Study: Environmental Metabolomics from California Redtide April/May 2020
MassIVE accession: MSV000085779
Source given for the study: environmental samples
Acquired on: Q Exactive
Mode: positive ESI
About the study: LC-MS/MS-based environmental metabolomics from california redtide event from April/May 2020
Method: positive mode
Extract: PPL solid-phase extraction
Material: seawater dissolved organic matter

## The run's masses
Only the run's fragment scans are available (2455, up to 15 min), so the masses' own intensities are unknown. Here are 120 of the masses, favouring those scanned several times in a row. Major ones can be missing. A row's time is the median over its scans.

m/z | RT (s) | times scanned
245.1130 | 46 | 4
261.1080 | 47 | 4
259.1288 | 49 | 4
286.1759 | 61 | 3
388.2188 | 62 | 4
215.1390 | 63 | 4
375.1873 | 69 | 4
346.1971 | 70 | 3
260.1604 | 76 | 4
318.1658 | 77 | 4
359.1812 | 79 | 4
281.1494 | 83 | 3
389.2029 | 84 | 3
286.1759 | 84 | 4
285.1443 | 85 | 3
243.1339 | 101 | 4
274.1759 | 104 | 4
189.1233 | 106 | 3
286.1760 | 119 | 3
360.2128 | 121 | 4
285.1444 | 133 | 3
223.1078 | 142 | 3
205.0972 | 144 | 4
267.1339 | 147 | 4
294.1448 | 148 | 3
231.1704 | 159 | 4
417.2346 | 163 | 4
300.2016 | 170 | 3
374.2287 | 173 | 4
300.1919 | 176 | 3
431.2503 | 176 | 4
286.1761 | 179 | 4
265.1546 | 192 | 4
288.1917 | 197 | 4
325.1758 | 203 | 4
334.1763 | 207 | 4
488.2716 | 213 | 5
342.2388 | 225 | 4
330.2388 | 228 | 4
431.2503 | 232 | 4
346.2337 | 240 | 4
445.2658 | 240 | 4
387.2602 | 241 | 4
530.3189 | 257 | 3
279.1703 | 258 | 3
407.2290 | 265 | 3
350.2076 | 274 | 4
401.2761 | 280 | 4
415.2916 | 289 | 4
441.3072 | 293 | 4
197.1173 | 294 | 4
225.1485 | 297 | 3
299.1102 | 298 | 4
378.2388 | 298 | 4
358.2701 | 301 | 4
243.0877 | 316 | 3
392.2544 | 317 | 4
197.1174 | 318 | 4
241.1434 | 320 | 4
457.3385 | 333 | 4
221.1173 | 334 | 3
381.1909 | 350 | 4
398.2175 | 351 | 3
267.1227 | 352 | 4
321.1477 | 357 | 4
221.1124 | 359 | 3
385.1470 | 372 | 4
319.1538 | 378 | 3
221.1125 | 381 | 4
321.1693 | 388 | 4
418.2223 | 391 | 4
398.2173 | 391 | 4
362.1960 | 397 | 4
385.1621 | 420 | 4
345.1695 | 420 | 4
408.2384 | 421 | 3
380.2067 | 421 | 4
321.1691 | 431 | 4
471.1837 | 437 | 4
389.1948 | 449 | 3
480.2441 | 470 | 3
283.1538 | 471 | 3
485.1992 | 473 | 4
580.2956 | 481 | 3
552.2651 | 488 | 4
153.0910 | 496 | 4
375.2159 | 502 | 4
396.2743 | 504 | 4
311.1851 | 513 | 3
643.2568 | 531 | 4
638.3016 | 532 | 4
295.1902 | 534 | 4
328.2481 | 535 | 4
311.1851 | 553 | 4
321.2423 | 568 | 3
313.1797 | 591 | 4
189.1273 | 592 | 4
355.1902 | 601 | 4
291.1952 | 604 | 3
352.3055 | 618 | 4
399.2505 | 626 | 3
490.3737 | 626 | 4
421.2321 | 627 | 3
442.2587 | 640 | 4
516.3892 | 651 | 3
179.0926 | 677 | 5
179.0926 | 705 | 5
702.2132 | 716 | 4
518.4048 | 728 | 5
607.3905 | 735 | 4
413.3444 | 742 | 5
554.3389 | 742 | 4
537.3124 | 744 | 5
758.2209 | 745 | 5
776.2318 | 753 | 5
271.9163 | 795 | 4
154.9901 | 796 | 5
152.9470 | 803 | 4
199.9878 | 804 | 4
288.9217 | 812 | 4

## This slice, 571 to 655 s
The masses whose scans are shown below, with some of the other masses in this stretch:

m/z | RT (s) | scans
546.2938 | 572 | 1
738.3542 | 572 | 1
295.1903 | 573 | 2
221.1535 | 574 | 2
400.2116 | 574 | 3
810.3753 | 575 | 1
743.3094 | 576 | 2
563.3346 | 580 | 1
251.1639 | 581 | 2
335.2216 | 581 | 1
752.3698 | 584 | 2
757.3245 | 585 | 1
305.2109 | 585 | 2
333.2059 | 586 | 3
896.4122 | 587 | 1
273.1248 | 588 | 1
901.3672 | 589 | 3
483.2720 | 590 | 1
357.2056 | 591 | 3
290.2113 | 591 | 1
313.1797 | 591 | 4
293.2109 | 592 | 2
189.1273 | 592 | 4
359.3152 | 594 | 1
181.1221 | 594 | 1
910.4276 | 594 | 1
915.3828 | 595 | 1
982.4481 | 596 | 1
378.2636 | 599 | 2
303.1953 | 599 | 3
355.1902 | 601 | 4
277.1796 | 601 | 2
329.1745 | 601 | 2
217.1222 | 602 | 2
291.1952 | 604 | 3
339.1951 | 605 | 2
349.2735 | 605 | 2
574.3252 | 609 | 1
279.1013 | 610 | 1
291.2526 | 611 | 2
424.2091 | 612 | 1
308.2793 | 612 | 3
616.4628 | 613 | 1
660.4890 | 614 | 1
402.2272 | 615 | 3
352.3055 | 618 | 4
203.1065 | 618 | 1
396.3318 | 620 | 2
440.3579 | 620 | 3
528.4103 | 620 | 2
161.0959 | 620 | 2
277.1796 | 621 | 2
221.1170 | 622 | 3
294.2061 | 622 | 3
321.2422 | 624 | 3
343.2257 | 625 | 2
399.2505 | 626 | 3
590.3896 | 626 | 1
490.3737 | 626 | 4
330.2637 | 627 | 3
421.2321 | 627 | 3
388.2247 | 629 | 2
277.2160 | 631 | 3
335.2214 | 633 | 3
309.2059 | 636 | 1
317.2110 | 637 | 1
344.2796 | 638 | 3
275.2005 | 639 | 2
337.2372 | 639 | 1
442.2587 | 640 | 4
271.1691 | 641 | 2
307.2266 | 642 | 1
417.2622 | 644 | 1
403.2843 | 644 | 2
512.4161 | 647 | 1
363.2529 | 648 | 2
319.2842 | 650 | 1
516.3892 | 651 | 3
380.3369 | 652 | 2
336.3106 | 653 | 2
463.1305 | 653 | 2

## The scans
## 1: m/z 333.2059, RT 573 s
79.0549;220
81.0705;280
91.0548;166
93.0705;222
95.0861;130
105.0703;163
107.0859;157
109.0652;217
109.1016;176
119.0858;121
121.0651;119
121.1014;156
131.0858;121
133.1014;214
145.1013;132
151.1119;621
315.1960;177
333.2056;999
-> Composition C20H29O4+; not identified further. Confidence 1.00.
Fragment ions: 79.0549: C6H7+ | 81.0705: C6H9+ | 91.0548: C7H7+ | 93.0705: C7H9+ | 95.0861: C7H11+ | 105.0703: C8H9+ | 107.0859: C8H11+ | 109.0652: C7H9O+ | 109.1016: C8H13+ | 119.0858: C9H11+ | 121.0651: C8H9O+ | 121.1014: C9H13+ | 131.0858: C10H11+ | 133.1014: C10H13+ | 145.1013: C11H13+ | 151.1119: C10H15O+ | 315.1960: C20H27O3+ | 333.2056: precursor

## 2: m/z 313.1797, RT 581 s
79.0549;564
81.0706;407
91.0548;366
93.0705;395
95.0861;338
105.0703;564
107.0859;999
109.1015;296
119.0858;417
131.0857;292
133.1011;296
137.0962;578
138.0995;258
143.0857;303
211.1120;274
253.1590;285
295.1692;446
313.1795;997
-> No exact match. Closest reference: Plomestane, C#CCC12CCC(=O)C=C1CCC1C3CCC(=O)C3(C)CCC12 ([M+H]+ 311.2006), shifted by +1.9793 (+O -CH2). That gives C20H24O3 ([M+H]+). The scaffold is a hypothesis.
Fragment ions: 79.0549: C6H7+ | 81.0706: C6H9+ | 91.0548: C7H7+ | 93.0705: C7H9+ | 95.0861: C7H11+ | 105.0703: C8H9+ | 107.0859: C8H11+ | 119.0858: C9H11+ | 131.0857: C10H11+ | 133.1011: C10H13+ | 143.0857: C11H11+ | 253.1590: C18H21O+ | 295.1692: C20H23O2+ | 313.1795: precursor

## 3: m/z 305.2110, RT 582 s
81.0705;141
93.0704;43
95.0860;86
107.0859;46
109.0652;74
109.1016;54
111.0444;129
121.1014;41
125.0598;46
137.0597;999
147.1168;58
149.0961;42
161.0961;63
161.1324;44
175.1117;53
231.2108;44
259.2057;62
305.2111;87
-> Composition C19H29O3+; not identified further. Confidence 0.98.
Fragment ions: 81.0705: C6H9+ | 93.0704: C7H9+ | 95.0860: C7H11+ | 107.0859: C8H11+ | 109.0652: C7H9O+ | 109.1016: C8H13+ | 111.0444: C6H7O2+ | 121.1014: C9H13+ | 125.0598: C7H9O2+ | 137.0597: C8H9O2+ | 147.1168: C11H15+ | 149.0961: C10H13O+ | 161.0961: C11H13O+ | 161.1324: C12H17+ | 175.1117: C12H15O+ | 231.2108: C17H27+ | 259.2057: C18H27O+ | 305.2111: precursor

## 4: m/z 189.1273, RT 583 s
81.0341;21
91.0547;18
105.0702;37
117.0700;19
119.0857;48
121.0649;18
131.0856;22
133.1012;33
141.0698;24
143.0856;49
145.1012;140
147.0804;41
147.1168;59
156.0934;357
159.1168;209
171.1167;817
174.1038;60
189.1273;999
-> Composition C13H17O+; not identified further. Confidence 1.00.
Fragment ions: 105.0702: C8H9+ | 119.0857: C9H11+ | 133.1012: C10H13+ | 143.0856: C11H11+ | 145.1012: C11H13+ | 147.0804: C10H11O+ | 147.1168: C11H15+ | 156.0934: C12H12+• | 159.1168: C12H15+ | 171.1167: C13H15+ | 189.1273: precursor

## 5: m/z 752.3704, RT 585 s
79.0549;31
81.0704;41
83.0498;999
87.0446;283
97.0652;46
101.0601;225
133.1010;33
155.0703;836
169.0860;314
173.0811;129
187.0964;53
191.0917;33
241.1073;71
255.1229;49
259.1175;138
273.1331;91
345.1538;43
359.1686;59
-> Ion C34H58NO17+, likely [M+NH4]+ of C34H54O17; structure open. Confidence 0.93. Class: Carboxylic acids and derivatives.
Candidates for C34H54O17 [M+NH4]+, with the chance of each: CCOC(=O)CC(C)OC(=O)CC(C)OC(=O)CC(C)OC(=O)CC(C)OC(=O)CC(C)OC(=O)CC(C)OC(=O)CC(C)OC(=O)CC(C)O (in silico): 0.10 | none of these: 0.90
Fragment ions: 81.0704: C6H9+ | 83.0498: C5H7O+ | 87.0446: C4H7O2+ | 97.0652: C6H9O+ | 101.0601: C5H9O2+ | 155.0703: C8H11O3+ | 169.0860: C9H13O3+ | 173.0811: C8H13O4+ | 187.0964: C9H15O4+ | 241.1073: C12H17O5+ | 255.1229: C13H19O5+ | 259.1175: C12H19O6+ | 273.1331: C13H21O6+ | 345.1538: C16H25O8+

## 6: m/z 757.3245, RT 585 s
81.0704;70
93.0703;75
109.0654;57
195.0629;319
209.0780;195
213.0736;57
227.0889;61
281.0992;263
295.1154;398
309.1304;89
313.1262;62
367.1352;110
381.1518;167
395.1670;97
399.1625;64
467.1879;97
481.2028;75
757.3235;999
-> Comes out with scan 5, and the two masses fit one molecule, C34H54O17, as [M+NH4]+ there and [M+Na]+ here. So this ion is probably C34H54NaO17+.
Fragment ions: 81.0704: C6H9+ | 93.0703: C7H9+ | 109.0654: C7H9O+ | 195.0629: C8H12NaO4+ | 209.0780: C9H14NaO4+ | 213.0736: C8H14NaO5+ | 227.0889: C9H16NaO5+ | 281.0992: C12H18NaO6+ | 295.1154: C13H20NaO6+ | 309.1304: C14H22NaO6+ | 313.1262: C13H22NaO7+ | 381.1518: C17H26NaO8+ | 395.1670: C18H28NaO8+ | 399.1625: C17H28NaO9+ | 467.1879: C21H32NaO10+ | 757.3235: precursor

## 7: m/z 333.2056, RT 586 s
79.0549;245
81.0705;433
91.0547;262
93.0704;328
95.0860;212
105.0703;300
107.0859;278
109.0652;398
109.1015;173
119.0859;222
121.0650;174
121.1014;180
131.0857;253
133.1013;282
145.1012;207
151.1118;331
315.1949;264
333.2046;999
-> Composition C20H29O4+; not identified further. Confidence 1.00.
Fragment ions: 79.0549: C6H7+ | 81.0705: C6H9+ | 91.0547: C7H7+ | 93.0704: C7H9+ | 95.0860: C7H11+ | 105.0703: C8H9+ | 107.0859: C8H11+ | 109.0652: C7H9O+ | 109.1015: C8H13+ | 119.0859: C9H11+ | 121.0650: C8H9O+ | 121.1014: C9H13+ | 131.0857: C10H11+ | 133.1013: C10H13+ | 145.1012: C11H13+ | 151.1118: C10H15O+ | 315.1949: C20H27O3+ | 333.2046: precursor

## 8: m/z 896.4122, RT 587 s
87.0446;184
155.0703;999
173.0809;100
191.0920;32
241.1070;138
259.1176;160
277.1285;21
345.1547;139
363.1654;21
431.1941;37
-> [M+NH4]+ of C40H62O21, probably CC(O)CC(=O)OC(C)CC(=O)OC(C)CC(=O)OC(C)CC(=O)OC(C)CC(=O)OC(C)CC(=O)OC(C)CC(=O)OC(C)CC(=O)OC(C)CC(=O)OC(C)CC(=O)O. Confidence 0.71. Class: Carboxylic acids and derivatives.
Candidates for C40H62O21 [M+NH4]+, with the chance of each: CC(O)CC(=O)OC(C)CC(=O)OC(C)CC(=O)OC(C)CC(=O)OC(C)CC(=O)OC(C)CC(=O)OC(C)CC(=O)OC(C)CC(=O)OC(C)CC(=O)OC(C)CC(=O)O: 0.71 | none of these: 0.29
Fragment ions: 87.0446: C4H7O2+ | 155.0703: C8H11O3+ | 173.0809: C8H13O4+ | 241.1070: C12H17O5+ | 259.1176: C12H19O6+ | 345.1547: C16H25O8+

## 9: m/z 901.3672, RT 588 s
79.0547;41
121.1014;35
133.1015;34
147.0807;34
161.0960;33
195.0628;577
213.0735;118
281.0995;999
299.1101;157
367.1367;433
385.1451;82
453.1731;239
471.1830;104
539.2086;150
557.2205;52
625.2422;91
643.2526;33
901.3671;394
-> Elutes with scan 8, and the two masses fit one molecule, C40H62O21, as [M+NH4]+ there and [M+Na]+ here. [M+Na]+ of C40H62O21, probably CC(O)CC(=O)OC(C)CC(=O)OC(C)CC(=O)OC(C)CC(=O)OC(C)CC(=O)OC(C)CC(=O)OC(C)CC(=O)OC(C)CC(=O)OC(C)CC(=O)OC(C)CC(=O)O. Confidence 0.75. Class: Carboxylic acids and derivatives.
Candidates for C40H62O21 [M+Na]+, with the chance of each: CC(O)CC(=O)OC(C)CC(=O)OC(C)CC(=O)OC(C)CC(=O)OC(C)CC(=O)OC(C)CC(=O)OC(C)CC(=O)OC(C)CC(=O)OC(C)CC(=O)OC(C)CC(=O)O: 0.75 | none of these: 0.25
Fragment ions: 79.0547: C6H7+ | 195.0628: C8H12NaO4+ | 213.0735: C8H14NaO5+ | 281.0995: C12H18NaO6+ | 299.1101: C12H20NaO7+ | 367.1367: C16H24NaO8+ | 385.1451: C25H21O4+ | 453.1731: C20H30NaO10+ | 471.1830: C20H32NaO11+ | 557.2205: C24H38NaO13+ | 901.3671: precursor

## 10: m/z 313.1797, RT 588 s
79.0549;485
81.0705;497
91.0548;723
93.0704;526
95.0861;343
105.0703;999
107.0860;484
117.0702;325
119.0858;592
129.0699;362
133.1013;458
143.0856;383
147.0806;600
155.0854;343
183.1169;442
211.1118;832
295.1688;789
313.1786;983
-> Composition C20H25O3+; not identified further. Confidence 1.00.
Fragment ions: 79.0549: C6H7+ | 81.0705: C6H9+ | 91.0548: C7H7+ | 93.0704: C7H9+ | 95.0861: C7H11+ | 105.0703: C8H9+ | 107.0860: C8H11+ | 117.0702: C9H9+ | 119.0858: C9H11+ | 129.0699: C10H9+ | 133.1013: C10H13+ | 143.0856: C11H11+ | 147.0806: C10H11O+ | 155.0854: C12H11+ | 183.1169: C14H15+ | 211.1118: C15H15O+ | 295.1688: C20H23O2+ | 313.1786: precursor

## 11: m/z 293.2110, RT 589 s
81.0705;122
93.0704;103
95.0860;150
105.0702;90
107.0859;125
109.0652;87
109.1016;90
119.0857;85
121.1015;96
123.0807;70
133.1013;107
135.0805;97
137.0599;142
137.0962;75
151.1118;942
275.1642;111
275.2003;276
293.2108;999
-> Composition C18H29O3+; not identified further. Confidence 1.00.
Fragment ions: 81.0705: C6H9+ | 93.0704: C7H9+ | 95.0860: C7H11+ | 105.0702: C8H9+ | 107.0859: C8H11+ | 109.0652: C7H9O+ | 109.1016: C8H13+ | 119.0857: C9H11+ | 121.1015: C9H13+ | 123.0807: C8H11O+ | 133.1013: C10H13+ | 135.0805: C9H11O+ | 137.0599: C8H9O2+ | 137.0962: C9H13O+ | 151.1118: C10H15O+ | 275.2003: C18H27O2+ | 293.2108: precursor

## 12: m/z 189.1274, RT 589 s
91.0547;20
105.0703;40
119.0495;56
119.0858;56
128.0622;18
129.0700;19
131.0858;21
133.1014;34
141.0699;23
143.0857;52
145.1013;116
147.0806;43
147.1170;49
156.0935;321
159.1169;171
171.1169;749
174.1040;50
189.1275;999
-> Composition C13H17O+; not identified further. Confidence 1.00.
Fragment ions: 105.0703: C8H9+ | 119.0495: C8H7O+ | 119.0858: C9H11+ | 133.1014: C10H13+ | 143.0857: C11H11+ | 145.1013: C11H13+ | 147.0806: C10H11O+ | 147.1170: C11H15+ | 156.0935: C12H12+• | 159.1169: C12H15+ | 171.1169: C13H15+ | 189.1275: precursor

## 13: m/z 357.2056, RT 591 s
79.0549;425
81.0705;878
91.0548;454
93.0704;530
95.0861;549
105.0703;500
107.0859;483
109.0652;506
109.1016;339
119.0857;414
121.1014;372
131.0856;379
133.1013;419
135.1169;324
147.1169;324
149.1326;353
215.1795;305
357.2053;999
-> Composition C22H29O4+; not identified further. Confidence 1.00.
Candidates for C22H30O5 [M+H-H2O]+, with the chance of each: Cicaprost, CCC#CCC(C)C(O)C#CC1C(O)CC2CC(=CCOCC(=O)O)CC21: 0.06 | none of these: 0.94
Fragment ions: 79.0549: C6H7+ | 81.0705: C6H9+ | 91.0548: C7H7+ | 93.0704: C7H9+ | 95.0861: C7H11+ | 105.0703: C8H9+ | 107.0859: C8H11+ | 109.0652: C7H9O+ | 109.1016: C8H13+ | 119.0857: C9H11+ | 121.1014: C9H13+ | 131.0856: C10H11+ | 133.1013: C10H13+ | 135.1169: C10H15+ | 147.1169: C11H15+ | 149.1326: C11H17+ | 215.1795: C16H23+ | 357.2053: precursor

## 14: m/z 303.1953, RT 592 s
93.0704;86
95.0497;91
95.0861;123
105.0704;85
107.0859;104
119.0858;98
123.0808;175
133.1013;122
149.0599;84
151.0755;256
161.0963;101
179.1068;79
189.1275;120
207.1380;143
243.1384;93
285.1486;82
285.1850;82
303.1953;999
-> Composition C19H27O3+; not identified further. Confidence 1.00.
Fragment ions: 93.0704: C7H9+ | 95.0497: C6H7O+ | 95.0861: C7H11+ | 105.0704: C8H9+ | 107.0859: C8H11+ | 119.0858: C9H11+ | 123.0808: C8H11O+ | 133.1013: C10H13+ | 149.0599: C9H9O2+ | 151.0755: C9H11O2+ | 161.0963: C11H13O+ | 179.1068: C11H15O2+ | 189.1275: C13H17O+ | 207.1380: C13H19O2+ | 243.1384: C16H19O2+ | 285.1850: C19H25O2+ | 303.1953: precursor

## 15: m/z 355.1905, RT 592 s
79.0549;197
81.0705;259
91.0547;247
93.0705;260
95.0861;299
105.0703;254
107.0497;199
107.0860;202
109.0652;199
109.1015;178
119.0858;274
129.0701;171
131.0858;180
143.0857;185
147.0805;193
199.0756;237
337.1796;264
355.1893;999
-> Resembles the [M+H]+ spectrum of 2-[(3S)-3-hydroxy-4a,8-dimethyl-2,3,4,5,6,7-hexahydro-1H-naphthalen-2-yl]prop-2-enoic acid (C=C(C(=O)O)C1CC2=C(C)CCCC2(C)CC1O, m/z 251.1642); the precursor differs by +C7H4O. So [M+H]+ of C22H26O4. The scaffold is a hypothesis.
Fragment ions: 79.0549: C6H7+ | 81.0705: C6H9+ | 91.0547: C7H7+ | 93.0705: C7H9+ | 95.0861: C7H11+ | 105.0703: C8H9+ | 107.0497: C7H7O+ | 107.0860: C8H11+ | 109.0652: C7H9O+ | 109.1015: C8H13+ | 119.0858: C9H11+ | 129.0701: C10H9+ | 131.0858: C10H11+ | 143.0857: C11H11+ | 147.0805: C10H11O+ | 199.0756: C13H11O2+ | 355.1893: precursor

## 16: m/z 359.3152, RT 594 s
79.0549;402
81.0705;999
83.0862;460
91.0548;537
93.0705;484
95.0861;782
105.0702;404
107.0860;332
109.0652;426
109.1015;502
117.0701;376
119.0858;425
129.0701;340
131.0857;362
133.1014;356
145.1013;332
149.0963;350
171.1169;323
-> Best ion formula, uncertain: C21H43O4+. Confidence 0.53.
Fragment ions: 79.0549: C6H7+ | 81.0705: C6H9+ | 83.0862: C6H11+ | 91.0548: C7H7+ | 93.0705: C7H9+ | 95.0861: C7H11+ | 105.0702: C8H9+ | 107.0860: C8H11+ | 109.0652: C7H9O+ | 109.1015: C8H13+ | 117.0701: C9H9+ | 119.0858: C9H11+ | 131.0857: C10H11+ | 133.1014: C10H13+ | 145.1013: C11H13+ | 149.0963: C10H13O+

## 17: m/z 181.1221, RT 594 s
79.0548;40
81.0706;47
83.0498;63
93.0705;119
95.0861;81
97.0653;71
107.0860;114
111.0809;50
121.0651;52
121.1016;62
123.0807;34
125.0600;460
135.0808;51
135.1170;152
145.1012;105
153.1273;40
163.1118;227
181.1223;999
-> Ion C11H17O2+, likely [M+H]+ of C11H16O2; structure open. Confidence 0.95.
Fragment ions: 79.0548: C6H7+ | 81.0706: C6H9+ | 83.0498: C5H7O+ | 93.0705: C7H9+ | 95.0861: C7H11+ | 97.0653: C6H9O+ | 107.0860: C8H11+ | 111.0809: C7H11O+ | 121.0651: C8H9O+ | 121.1016: C9H13+ | 123.0807: C8H11O+ | 125.0600: C7H9O2+ | 135.0808: C9H11O+ | 135.1170: C10H15+ | 145.1012: C11H13+ | 153.1273: C10H17O+ | 163.1118: C11H15O+ | 181.1223: precursor

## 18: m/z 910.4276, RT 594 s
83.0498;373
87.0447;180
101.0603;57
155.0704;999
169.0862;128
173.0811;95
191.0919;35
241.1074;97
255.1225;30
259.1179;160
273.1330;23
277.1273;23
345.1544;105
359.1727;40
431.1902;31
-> Best ion formula, uncertain: C41H68NO21+. Confidence 0.53.
Fragment ions: 83.0498: C5H7O+ | 87.0447: C4H7O2+ | 101.0603: C5H9O2+ | 155.0704: C8H11O3+ | 169.0862: C9H13O3+ | 173.0811: C8H13O4+ | 241.1074: C12H17O5+ | 259.1179: C12H19O6+ | 345.1544: C16H25O8+

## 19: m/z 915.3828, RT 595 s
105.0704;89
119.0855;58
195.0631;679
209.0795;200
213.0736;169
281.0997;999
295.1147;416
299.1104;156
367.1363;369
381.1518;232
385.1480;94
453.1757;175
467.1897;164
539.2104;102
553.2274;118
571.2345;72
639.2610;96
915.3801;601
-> Best ion formula, uncertain: C41H64NaO21+. Confidence 0.58.
Fragment ions: 105.0704: C8H9+ | 119.0855: C9H11+ | 195.0631: C8H12NaO4+ | 209.0795: C9H14NaO4+ | 213.0736: C8H14NaO5+ | 281.0997: C12H18NaO6+ | 295.1147: C13H20NaO6+ | 299.1104: C12H20NaO7+ | 367.1363: C16H24NaO8+ | 381.1518: C17H26NaO8+ | 385.1480: C16H26NaO9+ | 453.1757: C22H29O10+ | 467.1897: C21H32NaO10+ | 539.2104: C24H36NaO12+ | 915.3801: precursor

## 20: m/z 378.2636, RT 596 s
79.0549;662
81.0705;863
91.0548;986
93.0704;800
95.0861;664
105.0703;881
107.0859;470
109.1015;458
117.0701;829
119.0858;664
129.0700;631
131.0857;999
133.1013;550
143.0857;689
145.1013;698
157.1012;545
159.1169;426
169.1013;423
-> Composition C22H36NO4+; not identified further. Confidence 1.00.
Fragment ions: 79.0549: C6H7+ | 81.0705: C6H9+ | 91.0548: C7H7+ | 93.0704: C7H9+ | 95.0861: C7H11+ | 105.0703: C8H9+ | 107.0859: C8H11+ | 109.1015: C8H13+ | 117.0701: C9H9+ | 119.0858: C9H11+ | 129.0700: C10H9+ | 131.0857: C10H11+ | 133.1013: C10H13+ | 143.0857: C11H11+ | 145.1013: C11H13+ | 157.1012: C12H13+ | 159.1169: C12H15+ | 169.1013: C13H13+

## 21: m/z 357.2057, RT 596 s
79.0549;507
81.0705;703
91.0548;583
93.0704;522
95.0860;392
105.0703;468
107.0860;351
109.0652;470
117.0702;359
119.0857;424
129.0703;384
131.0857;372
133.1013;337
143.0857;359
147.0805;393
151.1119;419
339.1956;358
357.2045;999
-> Composition C22H29O4+; not identified further. Confidence 1.00.
Fragment ions: 79.0549: C6H7+ | 81.0705: C6H9+ | 91.0548: C7H7+ | 93.0704: C7H9+ | 95.0860: C7H11+ | 105.0703: C8H9+ | 107.0860: C8H11+ | 109.0652: C7H9O+ | 117.0702: C9H9+ | 119.0857: C9H11+ | 129.0703: C10H9+ | 131.0857: C10H11+ | 133.1013: C10H13+ | 143.0857: C11H11+ | 147.0805: C10H11O+ | 151.1119: C10H15O+ | 339.1956: C22H27O3+ | 357.2045: precursor

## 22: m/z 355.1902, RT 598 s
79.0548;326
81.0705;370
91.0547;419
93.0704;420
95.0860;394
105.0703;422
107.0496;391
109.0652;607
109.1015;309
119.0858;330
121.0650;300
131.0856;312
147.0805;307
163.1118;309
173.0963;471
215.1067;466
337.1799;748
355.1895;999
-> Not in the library, but it fragments like Gestodene (C#CC1(O)C=CC2C3CCC4=CC(=O)CCC4C3CCC21CC) offset by +43.9898 = +CO2. So [M+H]+ of C22H26O4. The link is tentative.
Fragment ions: 79.0548: C6H7+ | 81.0705: C6H9+ | 91.0547: C7H7+ | 93.0704: C7H9+ | 95.0860: C7H11+ | 105.0703: C8H9+ | 107.0496: C7H7O+ | 109.0652: C7H9O+ | 109.1015: C8H13+ | 119.0858: C9H11+ | 121.0650: C8H9O+ | 131.0856: C10H11+ | 147.0805: C10H11O+ | 163.1118: C11H15O+ | 173.0963: C12H13O+ | 215.1067: C14H15O2+ | 355.1895: precursor

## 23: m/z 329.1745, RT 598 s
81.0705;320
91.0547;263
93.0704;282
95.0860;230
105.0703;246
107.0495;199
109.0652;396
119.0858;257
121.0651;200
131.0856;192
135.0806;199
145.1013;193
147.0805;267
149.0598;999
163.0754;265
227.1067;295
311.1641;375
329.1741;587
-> Composition C20H25O4+; not identified further. Confidence 1.00.
Fragment ions: 81.0705: C6H9+ | 91.0547: C7H7+ | 93.0704: C7H9+ | 95.0860: C7H11+ | 105.0703: C8H9+ | 107.0495: C7H7O+ | 109.0652: C7H9O+ | 119.0858: C9H11+ | 121.0651: C8H9O+ | 131.0856: C10H11+ | 135.0806: C9H11O+ | 145.1013: C11H13+ | 147.0805: C10H11O+ | 149.0598: C9H9O2+ | 163.0754: C10H11O2+ | 227.1067: C15H15O2+ | 311.1641: C20H23O3+ | 329.1741: precursor

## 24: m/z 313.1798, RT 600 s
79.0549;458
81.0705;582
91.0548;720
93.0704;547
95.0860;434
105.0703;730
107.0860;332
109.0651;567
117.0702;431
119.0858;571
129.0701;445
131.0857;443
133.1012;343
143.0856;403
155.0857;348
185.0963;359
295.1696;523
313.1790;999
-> Composition C20H25O3+; not identified further. Confidence 1.00.
Fragment ions: 79.0549: C6H7+ | 81.0705: C6H9+ | 91.0548: C7H7+ | 93.0704: C7H9+ | 95.0860: C7H11+ | 105.0703: C8H9+ | 107.0860: C8H11+ | 109.0651: C7H9O+ | 117.0702: C9H9+ | 119.0858: C9H11+ | 129.0701: C10H9+ | 131.0857: C10H11+ | 133.1012: C10H13+ | 143.0856: C11H11+ | 155.0857: C12H11+ | 185.0963: C13H13O+ | 295.1696: C20H23O2+ | 313.1790: precursor

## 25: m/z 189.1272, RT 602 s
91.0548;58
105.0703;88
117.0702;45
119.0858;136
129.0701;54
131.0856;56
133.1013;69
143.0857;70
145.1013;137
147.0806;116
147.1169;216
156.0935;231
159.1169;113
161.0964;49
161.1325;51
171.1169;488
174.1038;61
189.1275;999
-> Composition C13H17O+; not identified further. Confidence 1.00.
Fragment ions: 91.0548: C7H7+ | 105.0703: C8H9+ | 117.0702: C9H9+ | 119.0858: C9H11+ | 129.0701: C10H9+ | 131.0856: C10H11+ | 133.1013: C10H13+ | 143.0857: C11H11+ | 145.1013: C11H13+ | 147.0806: C10H11O+ | 147.1169: C11H15+ | 156.0935: C12H12+• | 159.1169: C12H15+ | 161.0964: C11H13O+ | 161.1325: C12H17+ | 171.1169: C13H15+ | 174.1038: C12H14O+• | 189.1275: precursor

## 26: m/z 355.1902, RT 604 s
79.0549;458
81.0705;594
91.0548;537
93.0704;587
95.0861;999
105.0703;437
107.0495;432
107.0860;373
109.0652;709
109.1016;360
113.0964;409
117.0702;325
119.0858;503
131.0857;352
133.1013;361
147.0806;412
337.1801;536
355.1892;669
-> Composition C22H27O4+; not identified further. Confidence 0.97.
Fragment ions: 79.0549: C6H7+ | 81.0705: C6H9+ | 91.0548: C7H7+ | 93.0704: C7H9+ | 95.0861: C7H11+ | 105.0703: C8H9+ | 107.0495: C7H7O+ | 107.0860: C8H11+ | 109.0652: C7H9O+ | 109.1016: C8H13+ | 113.0964: C7H13O+ | 117.0702: C9H9+ | 119.0858: C9H11+ | 131.0857: C10H11+ | 133.1013: C10H13+ | 147.0806: C10H11O+ | 337.1801: C22H25O3+ | 355.1892: precursor

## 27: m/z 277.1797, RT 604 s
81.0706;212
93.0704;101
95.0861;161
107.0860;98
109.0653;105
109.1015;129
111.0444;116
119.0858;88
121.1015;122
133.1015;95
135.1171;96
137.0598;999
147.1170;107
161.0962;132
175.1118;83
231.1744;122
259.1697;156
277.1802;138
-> Composition C17H25O3+; not identified further. Confidence 1.00.
Fragment ions: 81.0706: C6H9+ | 93.0704: C7H9+ | 95.0861: C7H11+ | 107.0860: C8H11+ | 109.0653: C7H9O+ | 109.1015: C8H13+ | 111.0444: C6H7O2+ | 119.0858: C9H11+ | 121.1015: C9H13+ | 133.1015: C10H13+ | 135.1171: C10H15+ | 137.0598: C8H9O2+ | 147.1170: C11H15+ | 161.0962: C11H13O+ | 175.1118: C12H15O+ | 231.1744: C16H23O+ | 259.1697: C17H23O2+ | 277.1802: precursor

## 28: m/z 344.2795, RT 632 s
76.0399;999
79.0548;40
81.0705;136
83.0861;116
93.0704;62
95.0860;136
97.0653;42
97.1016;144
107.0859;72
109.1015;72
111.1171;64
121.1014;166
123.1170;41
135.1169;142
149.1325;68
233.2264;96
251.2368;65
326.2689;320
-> Composition C19H38NO4+; not identified further. Confidence 1.00. Class: Carboxylic acids and derivatives.
Fragment ions: 76.0399: C2H6NO2+ | 79.0548: C6H7+ | 81.0705: C6H9+ | 83.0861: C6H11+ | 93.0704: C7H9+ | 95.0860: C7H11+ | 97.0653: C6H9O+ | 97.1016: C7H13+ | 107.0859: C8H11+ | 109.1015: C8H13+ | 111.1171: C8H15+ | 121.1014: C9H13+ | 123.1170: C9H15+ | 135.1169: C10H15+ | 149.1325: C11H17+ | 233.2264: C17H29+ | 251.2368: C17H31O+ | 326.2689: C19H36NO3+

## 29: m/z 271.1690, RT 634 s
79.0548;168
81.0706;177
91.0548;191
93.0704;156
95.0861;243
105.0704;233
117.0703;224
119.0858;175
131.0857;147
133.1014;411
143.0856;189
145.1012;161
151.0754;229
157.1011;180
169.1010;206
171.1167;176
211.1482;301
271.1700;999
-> Composition C18H23O2+; not identified further. Confidence 1.00.
Fragment ions: 79.0548: C6H7+ | 81.0706: C6H9+ | 91.0548: C7H7+ | 93.0704: C7H9+ | 95.0861: C7H11+ | 105.0704: C8H9+ | 117.0703: C9H9+ | 119.0858: C9H11+ | 131.0857: C10H11+ | 133.1014: C10H13+ | 143.0856: C11H11+ | 145.1012: C11H13+ | 151.0754: C9H11O2+ | 157.1011: C12H13+ | 169.1010: C13H13+ | 171.1167: C13H15+ | 211.1482: C16H19+ | 271.1700: precursor

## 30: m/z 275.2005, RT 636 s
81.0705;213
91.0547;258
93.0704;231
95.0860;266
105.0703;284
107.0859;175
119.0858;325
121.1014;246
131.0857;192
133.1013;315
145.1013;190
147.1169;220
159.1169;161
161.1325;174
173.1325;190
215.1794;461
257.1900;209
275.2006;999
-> Composition C18H27O2+; not identified further. Confidence 1.00. Class: Fatty Acyls.
Fragment ions: 81.0705: C6H9+ | 91.0547: C7H7+ | 93.0704: C7H9+ | 95.0860: C7H11+ | 105.0703: C8H9+ | 107.0859: C8H11+ | 119.0858: C9H11+ | 121.1014: C9H13+ | 131.0857: C10H11+ | 133.1013: C10H13+ | 145.1013: C11H13+ | 147.1169: C11H15+ | 159.1169: C12H15+ | 161.1325: C12H17+ | 173.1325: C13H17+ | 215.1794: C16H23+ | 257.1900: C18H25O+ | 275.2006: precursor

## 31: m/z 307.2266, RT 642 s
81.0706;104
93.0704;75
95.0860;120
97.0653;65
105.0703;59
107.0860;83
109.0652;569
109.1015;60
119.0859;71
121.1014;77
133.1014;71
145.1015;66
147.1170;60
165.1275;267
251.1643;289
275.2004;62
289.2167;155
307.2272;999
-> Composition C19H31O3+; not identified further. Confidence 1.00.
Candidates for C19H30O3 [M+H]+, with the chance of each: 9-(3-methyl-5-pentylfuran-2-yl)non-8-enoic acid, CCCCCc1cc(C)c(C=CCCCCCCC(=O)O)o1: 0.17 | none of these: 0.83
Fragment ions: 81.0706: C6H9+ | 93.0704: C7H9+ | 95.0860: C7H11+ | 97.0653: C6H9O+ | 105.0703: C8H9+ | 107.0860: C8H11+ | 109.0652: C7H9O+ | 109.1015: C8H13+ | 119.0859: C9H11+ | 121.1014: C9H13+ | 133.1014: C10H13+ | 145.1015: C11H13+ | 147.1170: C11H15+ | 165.1275: C11H17O+ | 251.1643: C15H23O3+ | 275.2004: C18H27O2+ | 289.2167: C19H29O2+ | 307.2272: precursor

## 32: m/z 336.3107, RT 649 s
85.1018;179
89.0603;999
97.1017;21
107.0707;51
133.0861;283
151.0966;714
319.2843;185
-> Likely Triethylene Glycol Monododecyl Ether, CCCCCCCCCCCCOCCOCCOCCO or a close isomer (C18H38O4, [M+NH4]+). Confidence 0.72. Class: Organooxygen compounds.
Fragment ions: 85.1018: C6H13+ | 107.0707: C4H11O3+ | 151.0966: C6H15O4+ | 319.2843: C18H39O4+

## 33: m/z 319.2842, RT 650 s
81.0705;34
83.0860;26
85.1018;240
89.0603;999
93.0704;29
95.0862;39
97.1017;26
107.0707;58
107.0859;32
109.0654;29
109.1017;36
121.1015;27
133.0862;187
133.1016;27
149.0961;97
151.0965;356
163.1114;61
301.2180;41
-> Elutes with scan 32, and the two masses fit one molecule, C18H38O4, as [M+NH4]+ there and [M+H]+ here. Tentative: Triethylene Glycol Monododecyl Ether (C18H38O4, [M+H]+), C(CCCCCC)CCCCCOCCOCCOCCO, or a close isomer. Branching and double-bond position are not determined by this spectrum.
Fragment ions: 85.1018: C6H13+ | 97.1017: C7H13+ | 107.0707: C4H11O3+ | 151.0965: C6H15O4+

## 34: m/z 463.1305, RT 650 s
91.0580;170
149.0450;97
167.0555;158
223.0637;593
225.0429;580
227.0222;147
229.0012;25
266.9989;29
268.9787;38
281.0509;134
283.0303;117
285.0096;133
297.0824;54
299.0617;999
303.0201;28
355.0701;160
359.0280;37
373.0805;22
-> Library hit: CC1CN(c2ccc(OC(F)(F)F)cc2)CC(C)N1S(=O)(=O)c1cccc2c1CC(C(=O)O)C2; C23H25F3N2O5S; [M+H-2H2O]+.
Fragment ions: 91.0580: C4H11S+ | 281.0509: C16H11NO2S+• | 283.0303: C15H9NO3S+• | 297.0824: C20H10FN2+ | 299.0617: C16H13NO3S+• | 303.0201: C15H6F3N2S+ | 355.0701: C19H10F3N2O2+ | 373.0805: C19H12F3N2O3+

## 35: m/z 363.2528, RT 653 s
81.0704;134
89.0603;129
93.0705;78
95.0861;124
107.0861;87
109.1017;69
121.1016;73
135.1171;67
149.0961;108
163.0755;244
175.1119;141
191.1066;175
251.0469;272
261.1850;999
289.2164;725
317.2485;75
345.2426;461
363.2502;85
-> Composition C22H35O4+; not identified further. Confidence 0.99.
Fragment ions: 81.0704: C6H9+ | 93.0705: C7H9+ | 95.0861: C7H11+ | 107.0861: C8H11+ | 109.1017: C8H13+ | 121.1016: C9H13+ | 135.1171: C10H15+ | 149.0961: C10H13O+ | 163.0755: C10H11O2+ | 175.1119: C12H15O+ | 191.1066: C12H15O2+ | 261.1850: C17H25O2+ | 289.2164: C19H29O2+ | 317.2485: C21H33O2+ | 345.2426: C22H33O3+ | 363.2502: precursor

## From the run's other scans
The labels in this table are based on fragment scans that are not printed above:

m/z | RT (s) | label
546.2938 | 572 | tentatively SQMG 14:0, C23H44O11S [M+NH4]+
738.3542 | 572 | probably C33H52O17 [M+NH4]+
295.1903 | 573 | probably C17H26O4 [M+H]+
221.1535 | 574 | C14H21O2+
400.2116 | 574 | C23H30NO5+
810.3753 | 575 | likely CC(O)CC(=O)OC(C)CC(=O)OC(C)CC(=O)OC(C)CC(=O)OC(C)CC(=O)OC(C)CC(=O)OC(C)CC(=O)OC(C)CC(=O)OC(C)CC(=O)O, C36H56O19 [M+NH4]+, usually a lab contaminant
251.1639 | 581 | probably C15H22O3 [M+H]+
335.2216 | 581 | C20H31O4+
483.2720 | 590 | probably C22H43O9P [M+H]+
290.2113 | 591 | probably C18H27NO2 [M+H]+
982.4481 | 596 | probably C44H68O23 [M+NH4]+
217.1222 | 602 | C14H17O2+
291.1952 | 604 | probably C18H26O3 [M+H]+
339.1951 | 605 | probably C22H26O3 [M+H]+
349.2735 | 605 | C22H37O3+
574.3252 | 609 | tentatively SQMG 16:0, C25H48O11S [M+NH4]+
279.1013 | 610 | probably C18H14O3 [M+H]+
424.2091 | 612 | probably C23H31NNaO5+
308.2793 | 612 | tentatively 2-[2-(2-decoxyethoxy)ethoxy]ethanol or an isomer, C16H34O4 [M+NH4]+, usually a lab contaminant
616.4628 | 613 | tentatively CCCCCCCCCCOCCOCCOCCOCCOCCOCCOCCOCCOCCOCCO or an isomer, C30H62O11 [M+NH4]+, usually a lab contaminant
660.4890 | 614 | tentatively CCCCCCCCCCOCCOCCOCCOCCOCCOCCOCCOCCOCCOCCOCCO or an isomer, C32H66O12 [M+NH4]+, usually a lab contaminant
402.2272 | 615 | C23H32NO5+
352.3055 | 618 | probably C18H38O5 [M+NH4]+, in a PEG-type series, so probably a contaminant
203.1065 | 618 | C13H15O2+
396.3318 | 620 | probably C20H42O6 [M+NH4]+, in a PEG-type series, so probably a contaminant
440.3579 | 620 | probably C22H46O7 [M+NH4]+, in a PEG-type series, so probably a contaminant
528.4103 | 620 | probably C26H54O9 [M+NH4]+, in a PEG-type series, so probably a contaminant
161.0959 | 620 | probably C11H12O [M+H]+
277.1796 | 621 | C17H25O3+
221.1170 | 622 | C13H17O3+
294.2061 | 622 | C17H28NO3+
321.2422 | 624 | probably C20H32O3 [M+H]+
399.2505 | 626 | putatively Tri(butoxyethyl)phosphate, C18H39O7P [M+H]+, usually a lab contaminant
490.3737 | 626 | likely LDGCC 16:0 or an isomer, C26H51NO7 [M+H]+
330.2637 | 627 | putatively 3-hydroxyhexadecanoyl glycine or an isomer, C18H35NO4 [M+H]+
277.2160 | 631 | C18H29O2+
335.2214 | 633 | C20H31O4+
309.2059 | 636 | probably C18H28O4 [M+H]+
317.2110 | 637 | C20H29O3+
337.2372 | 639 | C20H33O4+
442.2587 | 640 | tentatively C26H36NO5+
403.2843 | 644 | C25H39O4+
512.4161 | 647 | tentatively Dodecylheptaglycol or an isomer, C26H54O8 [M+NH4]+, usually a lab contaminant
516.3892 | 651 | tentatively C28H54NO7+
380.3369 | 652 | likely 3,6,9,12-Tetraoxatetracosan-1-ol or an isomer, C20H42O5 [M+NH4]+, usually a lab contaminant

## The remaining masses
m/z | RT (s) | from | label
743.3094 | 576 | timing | probably [M+Na]+ of the molecule that gives 738.3542 (C33H52O17)
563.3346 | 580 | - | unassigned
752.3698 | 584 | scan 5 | probably C34H54O17 [M+NH4]+
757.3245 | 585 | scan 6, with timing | probably [M+Na]+ of the molecule that gives 752.3698 (C34H54O17)
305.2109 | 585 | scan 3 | C19H29O3+
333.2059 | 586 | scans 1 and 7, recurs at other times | C20H29O4+ (perhaps background, or a peak's tail)
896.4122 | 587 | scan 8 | likely CC(O)CC(=O)OC(C)CC(=O)OC(C)CC(=O)OC(C)CC(=O)OC(C)CC(=O)OC(C)CC(=O)OC(C)CC(=O)OC(C)CC(=O)OC(C)CC(=O)OC(C)CC(=O)O, C40H62O21 [M+NH4]+
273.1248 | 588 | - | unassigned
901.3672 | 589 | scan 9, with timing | probably [M+Na]+ of the molecule that gives 896.4122 (C40H62O21)
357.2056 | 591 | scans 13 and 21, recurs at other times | C22H29O4+ (perhaps background, or a peak's tail)
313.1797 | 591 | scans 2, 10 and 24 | probably C20H24O3 [M+H]+
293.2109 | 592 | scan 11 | C18H29O3+
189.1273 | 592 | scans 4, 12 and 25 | C13H17O+
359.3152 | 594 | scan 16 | tentatively C21H43O4+
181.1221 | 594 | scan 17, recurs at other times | probably C11H16O2 [M+H]+ (perhaps background, or a peak's tail)
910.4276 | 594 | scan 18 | tentatively C41H68NO21+
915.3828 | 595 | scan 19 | tentatively C41H64NaO21+
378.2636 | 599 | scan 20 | C22H36NO4+
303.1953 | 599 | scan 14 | C19H27O3+
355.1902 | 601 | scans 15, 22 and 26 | probably C22H26O4 [M+H]+
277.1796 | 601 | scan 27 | C17H25O3+
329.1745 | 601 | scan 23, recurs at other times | C20H25O4+ (perhaps background, or a peak's tail)
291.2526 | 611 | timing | probably [M+H]+ of the molecule that gives 308.2793 (tentatively 2-[2-(2-decoxyethoxy)ethoxy]ethanol or an isomer), usually a lab contaminant
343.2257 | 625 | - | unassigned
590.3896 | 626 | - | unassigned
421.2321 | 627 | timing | probably [M+Na]+ of the molecule that gives 399.2505 (putatively Tri(butoxyethyl)phosphate), usually a lab contaminant
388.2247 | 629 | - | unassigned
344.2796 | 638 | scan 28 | C19H38NO4+
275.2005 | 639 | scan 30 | C18H27O2+
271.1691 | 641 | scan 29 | C18H23O2+
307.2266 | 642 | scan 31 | C19H31O3+
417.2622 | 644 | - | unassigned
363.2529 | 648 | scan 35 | C22H35O4+
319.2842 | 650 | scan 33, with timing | probably [M+H]+ of the molecule that gives 336.3106 (likely Triethylene Glycol Monododecyl Ether or an isomer), usually a lab contaminant
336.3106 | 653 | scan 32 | likely Triethylene Glycol Monododecyl Ether or an isomer, C18H38O4 [M+NH4]+, usually a lab contaminant
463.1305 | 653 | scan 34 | putatively CC1CN(c2ccc(OC(F)(F)F)cc2)CC(C)N1S(=O)(=O)c1cccc2c1CC(C(=O)O)C2, C23H25F3N2O5S [M+H-2H2O]+

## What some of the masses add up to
- At 572 s, 2 masses probably come from one molecule, C33H52O17: 738.3542 [M+NH4]+ and 743.3094 [M+Na]+.
- At 584 s, 2 masses probably come from one molecule, C34H54O17: 752.3698 [M+NH4]+ and 757.3245 [M+Na]+.
- At 587 s, 2 masses probably come from one molecule, likely CC(O)CC(=O)OC(C)CC(=O)OC(C)CC(=O)OC(C)CC(=O)OC(C)CC(=O)OC(C)CC(=O)OC(C)CC(=O)OC(C)CC(=O)OC(C)CC(=O)OC(C)CC(=O)O (C40H62O21): 896.4122 [M+NH4]+ and 901.3672 [M+Na]+.
- At 612 s, 2 masses probably come from one molecule, tentatively 2-[2-(2-decoxyethoxy)ethoxy]ethanol or an isomer (C16H34O4), usually a lab contaminant: 308.2793 [M+NH4]+ and 291.2526 [M+H]+.
- At 626 s, 2 masses probably come from one molecule, putatively Tri(butoxyethyl)phosphate (C18H39O7P), usually a lab contaminant: 399.2505 [M+H]+ and 421.2321 [M+Na]+.
- At 653 s, 2 masses probably come from one molecule, likely Triethylene Glycol Monododecyl Ether or an isomer (C18H38O4), usually a lab contaminant: 336.3106 [M+NH4]+ and 319.2842 [M+H]+.